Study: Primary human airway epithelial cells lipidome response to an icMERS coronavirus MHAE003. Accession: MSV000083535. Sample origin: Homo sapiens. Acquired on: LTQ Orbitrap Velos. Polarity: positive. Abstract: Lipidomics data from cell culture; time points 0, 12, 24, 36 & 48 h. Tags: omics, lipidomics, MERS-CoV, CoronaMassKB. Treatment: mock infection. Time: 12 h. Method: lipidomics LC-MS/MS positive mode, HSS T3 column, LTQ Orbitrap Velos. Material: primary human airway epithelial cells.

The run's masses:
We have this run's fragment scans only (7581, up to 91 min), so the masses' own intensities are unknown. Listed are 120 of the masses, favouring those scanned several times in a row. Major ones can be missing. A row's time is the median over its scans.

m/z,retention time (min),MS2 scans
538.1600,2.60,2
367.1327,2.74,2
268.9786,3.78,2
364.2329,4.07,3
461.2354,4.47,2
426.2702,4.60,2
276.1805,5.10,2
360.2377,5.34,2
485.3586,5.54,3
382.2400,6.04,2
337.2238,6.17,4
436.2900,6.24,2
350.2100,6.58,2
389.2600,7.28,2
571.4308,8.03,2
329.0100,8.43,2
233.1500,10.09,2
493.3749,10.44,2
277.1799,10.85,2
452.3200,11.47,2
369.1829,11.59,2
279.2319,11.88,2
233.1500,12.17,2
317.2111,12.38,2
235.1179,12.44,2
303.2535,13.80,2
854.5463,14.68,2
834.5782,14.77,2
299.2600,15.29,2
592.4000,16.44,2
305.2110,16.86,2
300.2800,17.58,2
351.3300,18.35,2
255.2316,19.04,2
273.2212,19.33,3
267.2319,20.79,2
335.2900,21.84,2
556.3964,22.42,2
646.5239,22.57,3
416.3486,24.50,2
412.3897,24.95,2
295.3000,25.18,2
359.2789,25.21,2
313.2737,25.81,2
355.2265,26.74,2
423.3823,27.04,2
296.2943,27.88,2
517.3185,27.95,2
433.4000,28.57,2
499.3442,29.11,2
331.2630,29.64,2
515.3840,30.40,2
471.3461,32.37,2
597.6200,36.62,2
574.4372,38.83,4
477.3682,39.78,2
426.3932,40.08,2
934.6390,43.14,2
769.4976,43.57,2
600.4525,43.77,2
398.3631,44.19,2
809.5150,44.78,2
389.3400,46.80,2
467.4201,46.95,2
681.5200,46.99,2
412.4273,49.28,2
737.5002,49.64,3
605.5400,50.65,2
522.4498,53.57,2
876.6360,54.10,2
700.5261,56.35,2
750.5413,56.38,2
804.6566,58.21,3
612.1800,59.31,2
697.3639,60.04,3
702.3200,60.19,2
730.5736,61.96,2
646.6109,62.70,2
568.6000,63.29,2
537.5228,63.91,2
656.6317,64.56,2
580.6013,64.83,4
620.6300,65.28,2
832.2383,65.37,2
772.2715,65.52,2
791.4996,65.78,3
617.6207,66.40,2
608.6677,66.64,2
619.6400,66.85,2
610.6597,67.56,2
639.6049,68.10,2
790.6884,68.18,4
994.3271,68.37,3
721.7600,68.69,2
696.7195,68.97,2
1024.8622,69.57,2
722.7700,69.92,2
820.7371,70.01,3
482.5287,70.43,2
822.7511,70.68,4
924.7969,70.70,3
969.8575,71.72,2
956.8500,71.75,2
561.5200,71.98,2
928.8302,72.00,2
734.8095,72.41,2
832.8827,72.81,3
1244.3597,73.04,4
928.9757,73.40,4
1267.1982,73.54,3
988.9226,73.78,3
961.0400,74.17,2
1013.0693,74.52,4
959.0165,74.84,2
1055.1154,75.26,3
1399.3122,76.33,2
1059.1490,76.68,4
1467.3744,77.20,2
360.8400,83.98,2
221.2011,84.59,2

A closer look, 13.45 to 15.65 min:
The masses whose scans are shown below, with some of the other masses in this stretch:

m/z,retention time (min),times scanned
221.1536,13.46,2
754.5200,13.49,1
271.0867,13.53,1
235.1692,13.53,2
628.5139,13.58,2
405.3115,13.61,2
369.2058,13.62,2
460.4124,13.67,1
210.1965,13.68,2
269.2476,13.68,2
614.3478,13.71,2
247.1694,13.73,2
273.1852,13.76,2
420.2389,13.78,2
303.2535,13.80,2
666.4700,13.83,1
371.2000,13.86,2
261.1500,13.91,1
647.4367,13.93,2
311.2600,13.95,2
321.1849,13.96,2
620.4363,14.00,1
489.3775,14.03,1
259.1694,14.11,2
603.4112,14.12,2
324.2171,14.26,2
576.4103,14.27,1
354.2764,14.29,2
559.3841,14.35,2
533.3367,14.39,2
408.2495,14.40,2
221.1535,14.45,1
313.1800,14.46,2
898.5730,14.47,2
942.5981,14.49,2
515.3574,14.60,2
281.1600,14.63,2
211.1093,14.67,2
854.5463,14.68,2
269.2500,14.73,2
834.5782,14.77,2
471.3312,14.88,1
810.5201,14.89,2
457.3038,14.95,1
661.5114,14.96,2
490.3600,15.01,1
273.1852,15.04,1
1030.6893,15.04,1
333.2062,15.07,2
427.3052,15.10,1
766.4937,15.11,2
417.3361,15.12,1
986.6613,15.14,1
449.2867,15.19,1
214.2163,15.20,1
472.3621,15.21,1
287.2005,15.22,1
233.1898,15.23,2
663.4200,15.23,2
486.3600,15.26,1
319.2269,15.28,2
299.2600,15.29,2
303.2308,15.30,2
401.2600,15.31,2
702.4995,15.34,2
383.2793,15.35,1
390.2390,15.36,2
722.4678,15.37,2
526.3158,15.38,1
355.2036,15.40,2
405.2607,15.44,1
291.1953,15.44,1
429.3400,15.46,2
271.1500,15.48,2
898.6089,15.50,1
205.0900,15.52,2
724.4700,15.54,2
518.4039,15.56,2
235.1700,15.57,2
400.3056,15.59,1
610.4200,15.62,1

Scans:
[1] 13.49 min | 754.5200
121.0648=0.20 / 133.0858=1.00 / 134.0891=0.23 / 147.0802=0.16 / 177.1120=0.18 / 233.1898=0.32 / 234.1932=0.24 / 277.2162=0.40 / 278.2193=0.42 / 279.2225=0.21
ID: Best ion formula, uncertain: C38H74NO13+. The selected precursor is its M+2 isotope peak. Confidence 0.65.

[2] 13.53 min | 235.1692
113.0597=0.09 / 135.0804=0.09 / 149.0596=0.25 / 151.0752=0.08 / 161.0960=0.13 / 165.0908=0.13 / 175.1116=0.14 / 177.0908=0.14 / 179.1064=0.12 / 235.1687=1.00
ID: The ion is C15H23O2+. Confidence 1.00.
Assigned peaks: 235.1687 C15H23O2+ precursor; 179.1064 C11H15O2+ (C4H8 lost); 177.0908 C11H13O2+ (C4H10 lost); 175.1116 C12H15O+ (C3H8O lost); 165.0908 C10H13O2+ (C5H10 lost); 161.0960 C11H13O+ (C4H10O lost); 151.0752 C9H11O2+ (C6H12 lost); 149.0596 C9H9O2+ (C6H14 lost); 135.0804 C9H11O+; 113.0597 C6H9O2+

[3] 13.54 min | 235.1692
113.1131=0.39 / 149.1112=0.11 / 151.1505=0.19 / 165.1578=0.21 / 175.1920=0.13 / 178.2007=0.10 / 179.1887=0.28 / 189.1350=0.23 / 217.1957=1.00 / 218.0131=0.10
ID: The ion is C15H23O2+. A better scan would help confirm this. Some main peaks are unassigned, so the spectrum may be mixed.

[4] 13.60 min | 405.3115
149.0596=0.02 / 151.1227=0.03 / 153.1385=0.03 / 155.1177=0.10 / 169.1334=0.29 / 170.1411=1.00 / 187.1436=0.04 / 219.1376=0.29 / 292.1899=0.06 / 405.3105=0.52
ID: Best ion formula, uncertain: C24H41N2O3+. A better scan would help confirm this. Confidence 0.76.
Assigned peaks: 405.3105 C24H41N2O3+ precursor; 292.1899 C17H26NO3+; 219.1376 C14H19O2+; 169.1334 C9H17N2O+; 155.1177 C8H15N2O+

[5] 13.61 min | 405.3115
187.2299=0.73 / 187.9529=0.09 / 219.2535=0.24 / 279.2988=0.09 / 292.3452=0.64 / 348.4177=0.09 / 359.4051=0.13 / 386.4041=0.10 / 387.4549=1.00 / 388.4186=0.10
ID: Best ion formula, uncertain: C24H41N2O3+. A better scan would help confirm this. Some main peaks are unassigned, so the spectrum may be mixed.

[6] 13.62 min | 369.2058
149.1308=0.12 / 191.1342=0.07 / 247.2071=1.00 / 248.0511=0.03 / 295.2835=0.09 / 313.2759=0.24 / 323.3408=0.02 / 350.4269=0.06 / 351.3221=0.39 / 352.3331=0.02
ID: The ion is C23H29O4+. A better scan would help confirm this.

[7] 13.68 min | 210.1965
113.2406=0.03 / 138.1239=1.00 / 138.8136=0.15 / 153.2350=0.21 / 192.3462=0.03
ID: The ion is C12H24N3+. A better scan would help confirm this. Some main peaks are unassigned, so the spectrum may be mixed.

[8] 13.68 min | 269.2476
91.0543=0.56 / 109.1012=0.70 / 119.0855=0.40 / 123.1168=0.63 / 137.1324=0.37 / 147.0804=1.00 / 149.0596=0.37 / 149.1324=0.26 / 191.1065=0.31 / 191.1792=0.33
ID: Ion C17H33O2+, likely [M+H]+ of C17H32O2; structure open. Confidence 0.85.
Assigned peaks: 191.1792 C14H23+; 137.1324 C10H17+; 123.1168 C9H15+; 119.0855 C9H11+; 109.1012 C8H13+; 91.0543 C7H7+

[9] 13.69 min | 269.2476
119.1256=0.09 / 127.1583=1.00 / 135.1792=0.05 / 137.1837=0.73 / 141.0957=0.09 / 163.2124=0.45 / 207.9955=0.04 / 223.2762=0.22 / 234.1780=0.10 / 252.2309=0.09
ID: The ion is C17H33O2+. A better scan would help confirm this. Some main peaks are unassigned, so the spectrum may be mixed.

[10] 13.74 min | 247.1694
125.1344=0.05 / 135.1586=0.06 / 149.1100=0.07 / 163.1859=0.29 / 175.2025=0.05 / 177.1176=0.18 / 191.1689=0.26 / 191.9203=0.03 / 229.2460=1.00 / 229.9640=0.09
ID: The ion is C16H23O2+. A better scan would help confirm this. Some main peaks are unassigned, so the spectrum may be mixed.

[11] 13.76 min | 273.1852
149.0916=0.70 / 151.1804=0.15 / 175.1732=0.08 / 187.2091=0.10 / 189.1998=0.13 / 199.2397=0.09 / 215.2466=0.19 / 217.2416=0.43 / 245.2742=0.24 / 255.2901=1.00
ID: The ion is C18H25O2+. A better scan would help confirm this. Some main peaks are unassigned, so the spectrum may be mixed.

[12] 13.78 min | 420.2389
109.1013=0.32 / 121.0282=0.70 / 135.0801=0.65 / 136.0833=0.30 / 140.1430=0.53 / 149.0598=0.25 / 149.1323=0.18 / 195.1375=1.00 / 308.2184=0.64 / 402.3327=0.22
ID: Low-mass fragments fit 149.1323 C11H17+, 140.1430 C9H18N+, 109.1013 C8H13+. No formula scored well. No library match.

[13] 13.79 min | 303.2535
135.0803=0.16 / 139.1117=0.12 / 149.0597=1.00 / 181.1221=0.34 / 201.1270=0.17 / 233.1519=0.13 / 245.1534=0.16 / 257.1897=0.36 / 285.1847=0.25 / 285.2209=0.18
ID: Best ion formula, uncertain: C17H35O4+. A better scan would help confirm this.

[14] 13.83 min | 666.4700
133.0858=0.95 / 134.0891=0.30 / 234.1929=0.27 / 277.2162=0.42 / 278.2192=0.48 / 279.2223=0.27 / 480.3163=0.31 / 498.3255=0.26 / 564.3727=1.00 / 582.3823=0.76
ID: Best ion formula, uncertain: C32H69NNaO11+. Another ion of the same compound would help confirm this. Confidence 0.69.
Assigned peaks: 564.3727 C26H55NNaO10+; 498.3255 C23H48NO10+; 277.2162 C18H29O2+; 133.0858 C6H13O3+

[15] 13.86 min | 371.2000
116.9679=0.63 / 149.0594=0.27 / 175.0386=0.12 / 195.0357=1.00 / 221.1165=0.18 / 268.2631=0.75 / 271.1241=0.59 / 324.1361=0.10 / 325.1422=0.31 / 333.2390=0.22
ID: No formula scored well. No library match.

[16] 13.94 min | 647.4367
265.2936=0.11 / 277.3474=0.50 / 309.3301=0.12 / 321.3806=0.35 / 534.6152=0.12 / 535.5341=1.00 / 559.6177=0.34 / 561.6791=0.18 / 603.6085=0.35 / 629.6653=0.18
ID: The ion is C34H63O11+. A better scan would help confirm this. Some main peaks are unassigned, so the spectrum may be mixed.

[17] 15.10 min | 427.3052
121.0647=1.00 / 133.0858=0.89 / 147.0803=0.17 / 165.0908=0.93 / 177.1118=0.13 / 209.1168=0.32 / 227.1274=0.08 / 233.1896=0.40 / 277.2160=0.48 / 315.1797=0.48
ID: Tentatively CC(C)(C)CC(C)(C)c1ccc(OCCOCCOCCOCCOCCO)cc1 (C24H42O6, [M+H]+). Confidence 0.69. Class: Benzene and substituted derivatives.
Assigned peaks: 315.1797 C16H27O6+; 277.2160 C18H29O2+; 233.1896 C16H25O+; 227.1274 C12H19O4+; 209.1168 C12H17O3+; 165.0908 C10H13O2+; 147.0803 C10H11O+; 121.0647 C8H9O+
Candidates for C24H42O6 [M+H]+, with the chance of each: CC(C)(C)CC(C)(C)c1ccc(OCCOCCOCCOCCOCCO)cc1 69%; CCCCCC(C)(C)c1ccc(OCCOCCOCCOCCOCCO)cc1 4%; none of these 27%

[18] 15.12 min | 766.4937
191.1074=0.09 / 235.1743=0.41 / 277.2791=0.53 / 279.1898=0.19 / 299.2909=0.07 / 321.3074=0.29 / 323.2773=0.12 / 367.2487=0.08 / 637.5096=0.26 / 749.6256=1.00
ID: The ion is C38H72NO14+. A better scan would help confirm this. Some main peaks are unassigned, so the spectrum may be mixed.

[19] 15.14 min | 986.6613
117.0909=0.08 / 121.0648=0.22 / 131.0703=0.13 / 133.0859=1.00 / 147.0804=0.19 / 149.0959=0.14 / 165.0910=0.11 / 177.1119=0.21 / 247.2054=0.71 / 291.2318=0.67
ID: Tentatively CCCCCCCCCc1ccc(OCCOCCOCCOCCOCCOCCOCCOCCOCCOCCOCCOCCOCCOCCOCCOCCOCCO)cc1 (C49H92O18, [M+NH4]+). Confidence 0.60.
Assigned peaks: 291.2318 C19H31O2+; 247.2054 C17H27O+; 177.1119 C8H17O4+; 165.0910 C10H13O2+; 149.0959 C10H13O+; 147.0804 C10H11O+; 133.0859 C6H13O3+; 131.0703 C6H11O3+; 121.0648 C8H9O+; 117.0909 C6H13O2+
Candidates for C49H92O18 [M+NH4]+, with the chance of each: CCCCCCCCCc1ccc(OCCOCCOCCOCCOCCOCCOCCOCCOCCOCCOCCOCCOCCOCCOCCOCCOCCO)cc1 60%; none of these 40%

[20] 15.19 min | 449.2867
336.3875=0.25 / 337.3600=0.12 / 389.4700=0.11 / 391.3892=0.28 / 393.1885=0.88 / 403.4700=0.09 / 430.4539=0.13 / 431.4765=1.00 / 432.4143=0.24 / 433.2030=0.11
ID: The ion is C24H42NaO6+. Another ion of the same compound would help confirm this.

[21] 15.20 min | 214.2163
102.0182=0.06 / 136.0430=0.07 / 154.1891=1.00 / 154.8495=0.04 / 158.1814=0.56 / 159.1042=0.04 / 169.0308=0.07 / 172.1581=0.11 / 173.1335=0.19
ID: Best ion formula, uncertain: C13H28NO+. Some main peaks are unassigned, so the spectrum may be mixed.

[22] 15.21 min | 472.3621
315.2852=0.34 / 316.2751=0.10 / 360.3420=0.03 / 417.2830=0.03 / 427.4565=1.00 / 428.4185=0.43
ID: Best ion formula, uncertain: C26H50NO6+. A better scan would help confirm this. Some main peaks are unassigned, so the spectrum may be mixed.

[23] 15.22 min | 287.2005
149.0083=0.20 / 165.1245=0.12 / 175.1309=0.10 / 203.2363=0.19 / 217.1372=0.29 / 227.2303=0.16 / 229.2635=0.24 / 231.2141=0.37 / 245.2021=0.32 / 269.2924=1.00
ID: Best ion formula, uncertain: C19H27O2+. A better scan would help confirm this. Some main peaks are unassigned, so the spectrum may be mixed.

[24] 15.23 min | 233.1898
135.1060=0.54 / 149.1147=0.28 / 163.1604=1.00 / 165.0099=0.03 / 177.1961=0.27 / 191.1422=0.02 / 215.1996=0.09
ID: The ion is C16H25O+. A better scan would help confirm this. Some main peaks are unassigned, so the spectrum may be mixed.

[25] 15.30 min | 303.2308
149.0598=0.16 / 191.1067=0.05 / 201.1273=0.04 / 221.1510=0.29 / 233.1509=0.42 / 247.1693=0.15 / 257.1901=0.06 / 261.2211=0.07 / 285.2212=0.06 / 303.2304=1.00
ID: Ion C20H31O2+, likely [M+H]+ of C20H30O2; structure open.

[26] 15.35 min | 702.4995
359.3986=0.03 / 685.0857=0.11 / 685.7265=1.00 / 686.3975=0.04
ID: The ion is C34H72NO13+. A better scan would help confirm this. Some main peaks are unassigned, so the spectrum may be mixed.

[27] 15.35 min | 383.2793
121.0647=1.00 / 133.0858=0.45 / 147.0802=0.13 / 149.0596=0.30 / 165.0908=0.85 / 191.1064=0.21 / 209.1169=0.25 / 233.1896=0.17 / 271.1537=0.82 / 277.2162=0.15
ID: Likely Triton X-45(n=4), CC(C)(C)CC(C)(C)c1ccc(OCCOCCOCCOCCO)cc1 (C22H38O5, [M+H]+). Confidence 0.75.
Assigned peaks: 277.2162 C18H29O2+; 271.1537 C14H23O5+; 233.1896 C16H25O+; 209.1169 C12H17O3+; 191.1064 C12H15O2+; 165.0908 C10H13O2+; 149.0596 C9H9O2+; 147.0802 C10H11O+; 121.0647 C8H9O+
Candidates for C22H38O5 [M+H]+, with the chance of each: Triton X-45(n=4), CC(C)(C)CC(C)(C)c1ccc(OCCOCCOCCOCCO)cc1 75%; none of these 25%

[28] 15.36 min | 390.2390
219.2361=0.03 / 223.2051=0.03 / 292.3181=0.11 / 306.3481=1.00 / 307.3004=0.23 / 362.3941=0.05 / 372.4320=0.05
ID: The ion is C21H32N3O4+. A better scan would help confirm this. Some main peaks are unassigned, so the spectrum may be mixed.

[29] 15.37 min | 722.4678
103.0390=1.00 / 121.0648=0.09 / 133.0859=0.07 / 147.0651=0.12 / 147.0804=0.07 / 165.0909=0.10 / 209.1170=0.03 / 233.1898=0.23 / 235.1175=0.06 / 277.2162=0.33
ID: Tentatively CC(C)(C)CC(C)(C)c1ccc(OCCOCCOCCOCCOCCOCCOCCOCCOCCOCCOCC(=O)O)cc1 (C36H64O13, [M+NH4]+). Confidence 0.54.
Assigned peaks: 277.2162 C18H29O2+; 235.1175 C10H19O6+; 233.1898 C16H25O+; 165.0909 C10H13O2+; 147.0804 C10H11O+; 147.0651 C6H11O4+; 133.0859 C6H13O3+; 121.0648 C8H9O+; 103.0390 C4H7O3+
Candidates for C36H64O13 [M+NH4]+, with the chance of each: CC(C)(C)CC(C)(C)c1ccc(OCCOCCOCCOCCOCCOCCOCCOCCOCCOCCOCC(=O)O)cc1 54%; CCCCCCCCc1ccc(OCCOCCOCCOCCOCCOCCOCCOCCOCCOCCOCC(=O)O)cc1 14%; none of these 32%

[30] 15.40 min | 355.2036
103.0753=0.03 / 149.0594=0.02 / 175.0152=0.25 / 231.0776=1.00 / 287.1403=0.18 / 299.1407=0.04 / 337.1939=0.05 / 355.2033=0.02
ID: Best ion formula, uncertain: C19H32O4P+. Confidence 0.61.
Assigned peaks: 355.2033 C19H32O4P+ precursor; 337.1939 C19H30O3P+ (H2O lost); 299.1407 C15H24O4P+ (C4H8 lost); 287.1403 C14H24O4P+ (C5H8 lost); 231.0776 C10H16O4P+; 175.0152 C6H8O4P+

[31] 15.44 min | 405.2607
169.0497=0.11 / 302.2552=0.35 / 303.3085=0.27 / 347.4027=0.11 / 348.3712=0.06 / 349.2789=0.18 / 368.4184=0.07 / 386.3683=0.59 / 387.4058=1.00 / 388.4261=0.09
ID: The ion is C22H38NaO5+. Another ion of the same compound would help confirm this.

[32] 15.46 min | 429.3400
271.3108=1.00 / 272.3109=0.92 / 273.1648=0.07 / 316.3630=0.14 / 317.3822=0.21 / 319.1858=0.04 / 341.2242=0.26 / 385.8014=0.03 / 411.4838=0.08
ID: Best ion formula, uncertain: C24H46NO5+. The selected precursor is its M+1 isotope peak.

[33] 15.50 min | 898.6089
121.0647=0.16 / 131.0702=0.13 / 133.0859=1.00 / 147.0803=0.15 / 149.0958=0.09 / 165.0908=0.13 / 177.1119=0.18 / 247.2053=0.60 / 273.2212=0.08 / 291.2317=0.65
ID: Tentatively CCCCCCCCCc1ccc(OCCOCCOCCOCCOCCOCCOCCOCCOCCOCCOCCOCCOCCOCCOCCO)cc1 or a related isomer (C45H84O16, [M+NH4]+). Confidence 0.52.
Assigned peaks: 291.2317 C19H31O2+; 273.2212 C19H29O+; 247.2053 C17H27O+; 177.1119 C8H17O4+; 165.0908 C10H13O2+; 149.0958 C10H13O+; 147.0803 C10H11O+; 133.0859 C6H13O3+; 131.0702 C6H11O3+; 121.0647 C8H9O+
Candidates for C45H84O16 [M+NH4]+, with the chance of each: CCCCCCCCCc1ccc(OCCOCCOCCOCCOCCOCCOCCOCCOCCOCCOCCOCCOCCOCCOCCO)cc1 25%; CCCCCC(C)(CC)c1ccc(OCCOCCOCCOCCOCCOCCOCCOCCOCCOCCOCCOCCOCCOCCOCCO)cc1 4%; none of these 71%

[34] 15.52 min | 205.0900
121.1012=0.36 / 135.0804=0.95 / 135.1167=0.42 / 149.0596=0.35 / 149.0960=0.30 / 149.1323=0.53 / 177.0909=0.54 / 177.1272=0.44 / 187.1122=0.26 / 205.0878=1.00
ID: No formula scored well. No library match.

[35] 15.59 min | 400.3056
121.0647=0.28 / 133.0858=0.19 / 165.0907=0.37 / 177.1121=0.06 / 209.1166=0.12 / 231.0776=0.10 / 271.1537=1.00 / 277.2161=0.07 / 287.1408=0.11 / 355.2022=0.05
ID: Likely Triton X-45(n=4), CC(C)(C)CC(C)(C)c1ccc(OCCOCCOCCOCCO)cc1 (C22H38O5, [M+NH4]+). Confidence 0.73.
Assigned peaks: 271.1537 C14H23O5+; 209.1166 C12H17O3+; 165.0907 C10H13O2+; 121.0647 C8H9O+
Candidates for C22H38O5 [M+NH4]+, with the chance of each: Triton X-45(n=4), CC(C)(C)CC(C)(C)c1ccc(OCCOCCOCCOCCO)cc1 73%; CCCCCC(C)(C)c1ccc(OCCOCCOCCOCCO)cc1 4%; none of these 23%

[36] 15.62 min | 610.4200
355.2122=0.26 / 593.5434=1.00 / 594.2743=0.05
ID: Likely siloxane background ion. A better scan would help confirm this. Confidence 0.92.

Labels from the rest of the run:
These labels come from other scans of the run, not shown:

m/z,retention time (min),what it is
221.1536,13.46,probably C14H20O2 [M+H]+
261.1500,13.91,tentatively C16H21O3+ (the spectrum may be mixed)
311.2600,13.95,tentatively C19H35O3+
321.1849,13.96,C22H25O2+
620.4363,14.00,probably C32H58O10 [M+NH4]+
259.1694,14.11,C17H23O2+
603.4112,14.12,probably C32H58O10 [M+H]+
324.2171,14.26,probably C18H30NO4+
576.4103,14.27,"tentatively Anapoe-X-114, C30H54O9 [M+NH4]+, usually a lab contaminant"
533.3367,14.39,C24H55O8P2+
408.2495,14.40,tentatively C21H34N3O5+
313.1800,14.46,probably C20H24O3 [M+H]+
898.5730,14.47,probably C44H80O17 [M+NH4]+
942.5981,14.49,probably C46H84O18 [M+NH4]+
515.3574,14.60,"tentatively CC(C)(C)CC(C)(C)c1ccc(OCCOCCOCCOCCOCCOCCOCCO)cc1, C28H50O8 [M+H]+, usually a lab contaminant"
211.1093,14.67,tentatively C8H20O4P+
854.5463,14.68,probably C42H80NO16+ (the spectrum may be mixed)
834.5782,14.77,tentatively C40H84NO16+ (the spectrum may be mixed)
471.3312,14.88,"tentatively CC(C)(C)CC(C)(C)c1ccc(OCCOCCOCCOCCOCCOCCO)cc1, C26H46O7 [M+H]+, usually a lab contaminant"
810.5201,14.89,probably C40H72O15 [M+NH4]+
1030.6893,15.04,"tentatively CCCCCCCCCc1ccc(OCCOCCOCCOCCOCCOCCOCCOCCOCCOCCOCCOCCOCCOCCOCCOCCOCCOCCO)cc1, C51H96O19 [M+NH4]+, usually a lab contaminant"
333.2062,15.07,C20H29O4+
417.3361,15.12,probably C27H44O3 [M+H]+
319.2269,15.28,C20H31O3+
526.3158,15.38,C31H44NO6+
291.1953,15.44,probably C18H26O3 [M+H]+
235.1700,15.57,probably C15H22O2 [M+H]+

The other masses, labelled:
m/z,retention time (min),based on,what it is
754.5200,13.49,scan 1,perhaps an isotope peak of C38H74NO13+
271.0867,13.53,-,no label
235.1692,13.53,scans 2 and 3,C15H23O2+
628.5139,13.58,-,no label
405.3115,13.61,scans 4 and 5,tentatively C24H41N2O3+
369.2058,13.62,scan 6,probably C23H29O4+
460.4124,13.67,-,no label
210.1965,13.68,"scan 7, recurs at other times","probably C12H24N3+ (the spectrum may be mixed) (perhaps background, or a peak's tail)"
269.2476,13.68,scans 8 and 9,probably C17H32O2 [M+H]+
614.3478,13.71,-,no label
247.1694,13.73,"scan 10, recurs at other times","probably C16H23O2+ (the spectrum may be mixed) (perhaps background, or a peak's tail)"
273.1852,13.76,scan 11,probably C18H25O2+ (the spectrum may be mixed)
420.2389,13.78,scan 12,no label
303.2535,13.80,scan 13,tentatively C17H35O4+
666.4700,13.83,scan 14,tentatively C32H69NNaO11+
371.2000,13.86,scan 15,no label
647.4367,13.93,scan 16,probably C34H63O11+ (the spectrum may be mixed)
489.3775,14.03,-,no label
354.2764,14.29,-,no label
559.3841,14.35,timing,"probably [M+H]+ of the molecule that gives 576.4103 (tentatively Anapoe-X-114), usually a lab contaminant"
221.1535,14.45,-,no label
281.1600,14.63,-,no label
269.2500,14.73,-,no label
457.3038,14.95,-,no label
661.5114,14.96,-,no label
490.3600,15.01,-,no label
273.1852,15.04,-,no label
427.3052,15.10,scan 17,"tentatively CC(C)(C)CC(C)(C)c1ccc(OCCOCCOCCOCCOCCO)cc1, C24H42O6 [M+H]+, usually a lab contaminant"
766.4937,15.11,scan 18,probably C38H72NO14+ (the spectrum may be mixed)
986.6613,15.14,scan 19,"tentatively CCCCCCCCCc1ccc(OCCOCCOCCOCCOCCOCCOCCOCCOCCOCCOCCOCCOCCOCCOCCOCCOCCO)cc1, C49H92O18 [M+NH4]+, usually a lab contaminant"
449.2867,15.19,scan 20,probably C24H42NaO6+
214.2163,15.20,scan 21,tentatively C13H28NO+ (the spectrum may be mixed)
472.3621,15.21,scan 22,tentatively C26H50NO6+ (the spectrum may be mixed)
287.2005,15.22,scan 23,tentatively C19H27O2+ (the spectrum may be mixed)
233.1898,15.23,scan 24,probably C16H25O+ (the spectrum may be mixed)
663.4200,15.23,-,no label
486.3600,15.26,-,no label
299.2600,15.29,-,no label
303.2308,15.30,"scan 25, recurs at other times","probably C20H30O2 [M+H]+ (perhaps background, or a peak's tail)"
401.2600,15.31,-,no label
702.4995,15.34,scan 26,probably C34H72NO13+ (the spectrum may be mixed)
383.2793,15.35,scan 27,"likely Triton X-45(n=4), C22H38O5 [M+H]+, usually a lab contaminant"
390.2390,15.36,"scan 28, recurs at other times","probably C21H32N3O4+ (the spectrum may be mixed) (perhaps background, or a peak's tail)"
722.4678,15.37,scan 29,"tentatively CC(C)(C)CC(C)(C)c1ccc(OCCOCCOCCOCCOCCOCCOCCOCCOCCOCCOCC(=O)O)cc1, C36H64O13 [M+NH4]+, usually a lab contaminant"
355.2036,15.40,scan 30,tentatively C19H32O4P+
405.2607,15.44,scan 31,probably C22H38NaO5+
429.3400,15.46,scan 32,perhaps an isotope peak of C24H46NO5+
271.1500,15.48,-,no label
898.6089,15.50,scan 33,"tentatively CCCCCCCCCc1ccc(OCCOCCOCCOCCOCCOCCOCCOCCOCCOCCOCCOCCOCCOCCOCCO)cc1 or an isomer, C45H84O16 [M+NH4]+, usually a lab contaminant"
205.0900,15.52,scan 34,no label
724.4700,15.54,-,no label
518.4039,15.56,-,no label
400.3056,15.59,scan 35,"likely Triton X-45(n=4), C22H38O5 [M+NH4]+, usually a lab contaminant"
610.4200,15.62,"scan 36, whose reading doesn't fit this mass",no label

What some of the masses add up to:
- At 14.27 min, 2 masses probably come from one molecule, tentatively Anapoe-X-114 (C30H54O9), usually a lab contaminant: 576.4103 [M+NH4]+ and 559.3841 [M+H]+.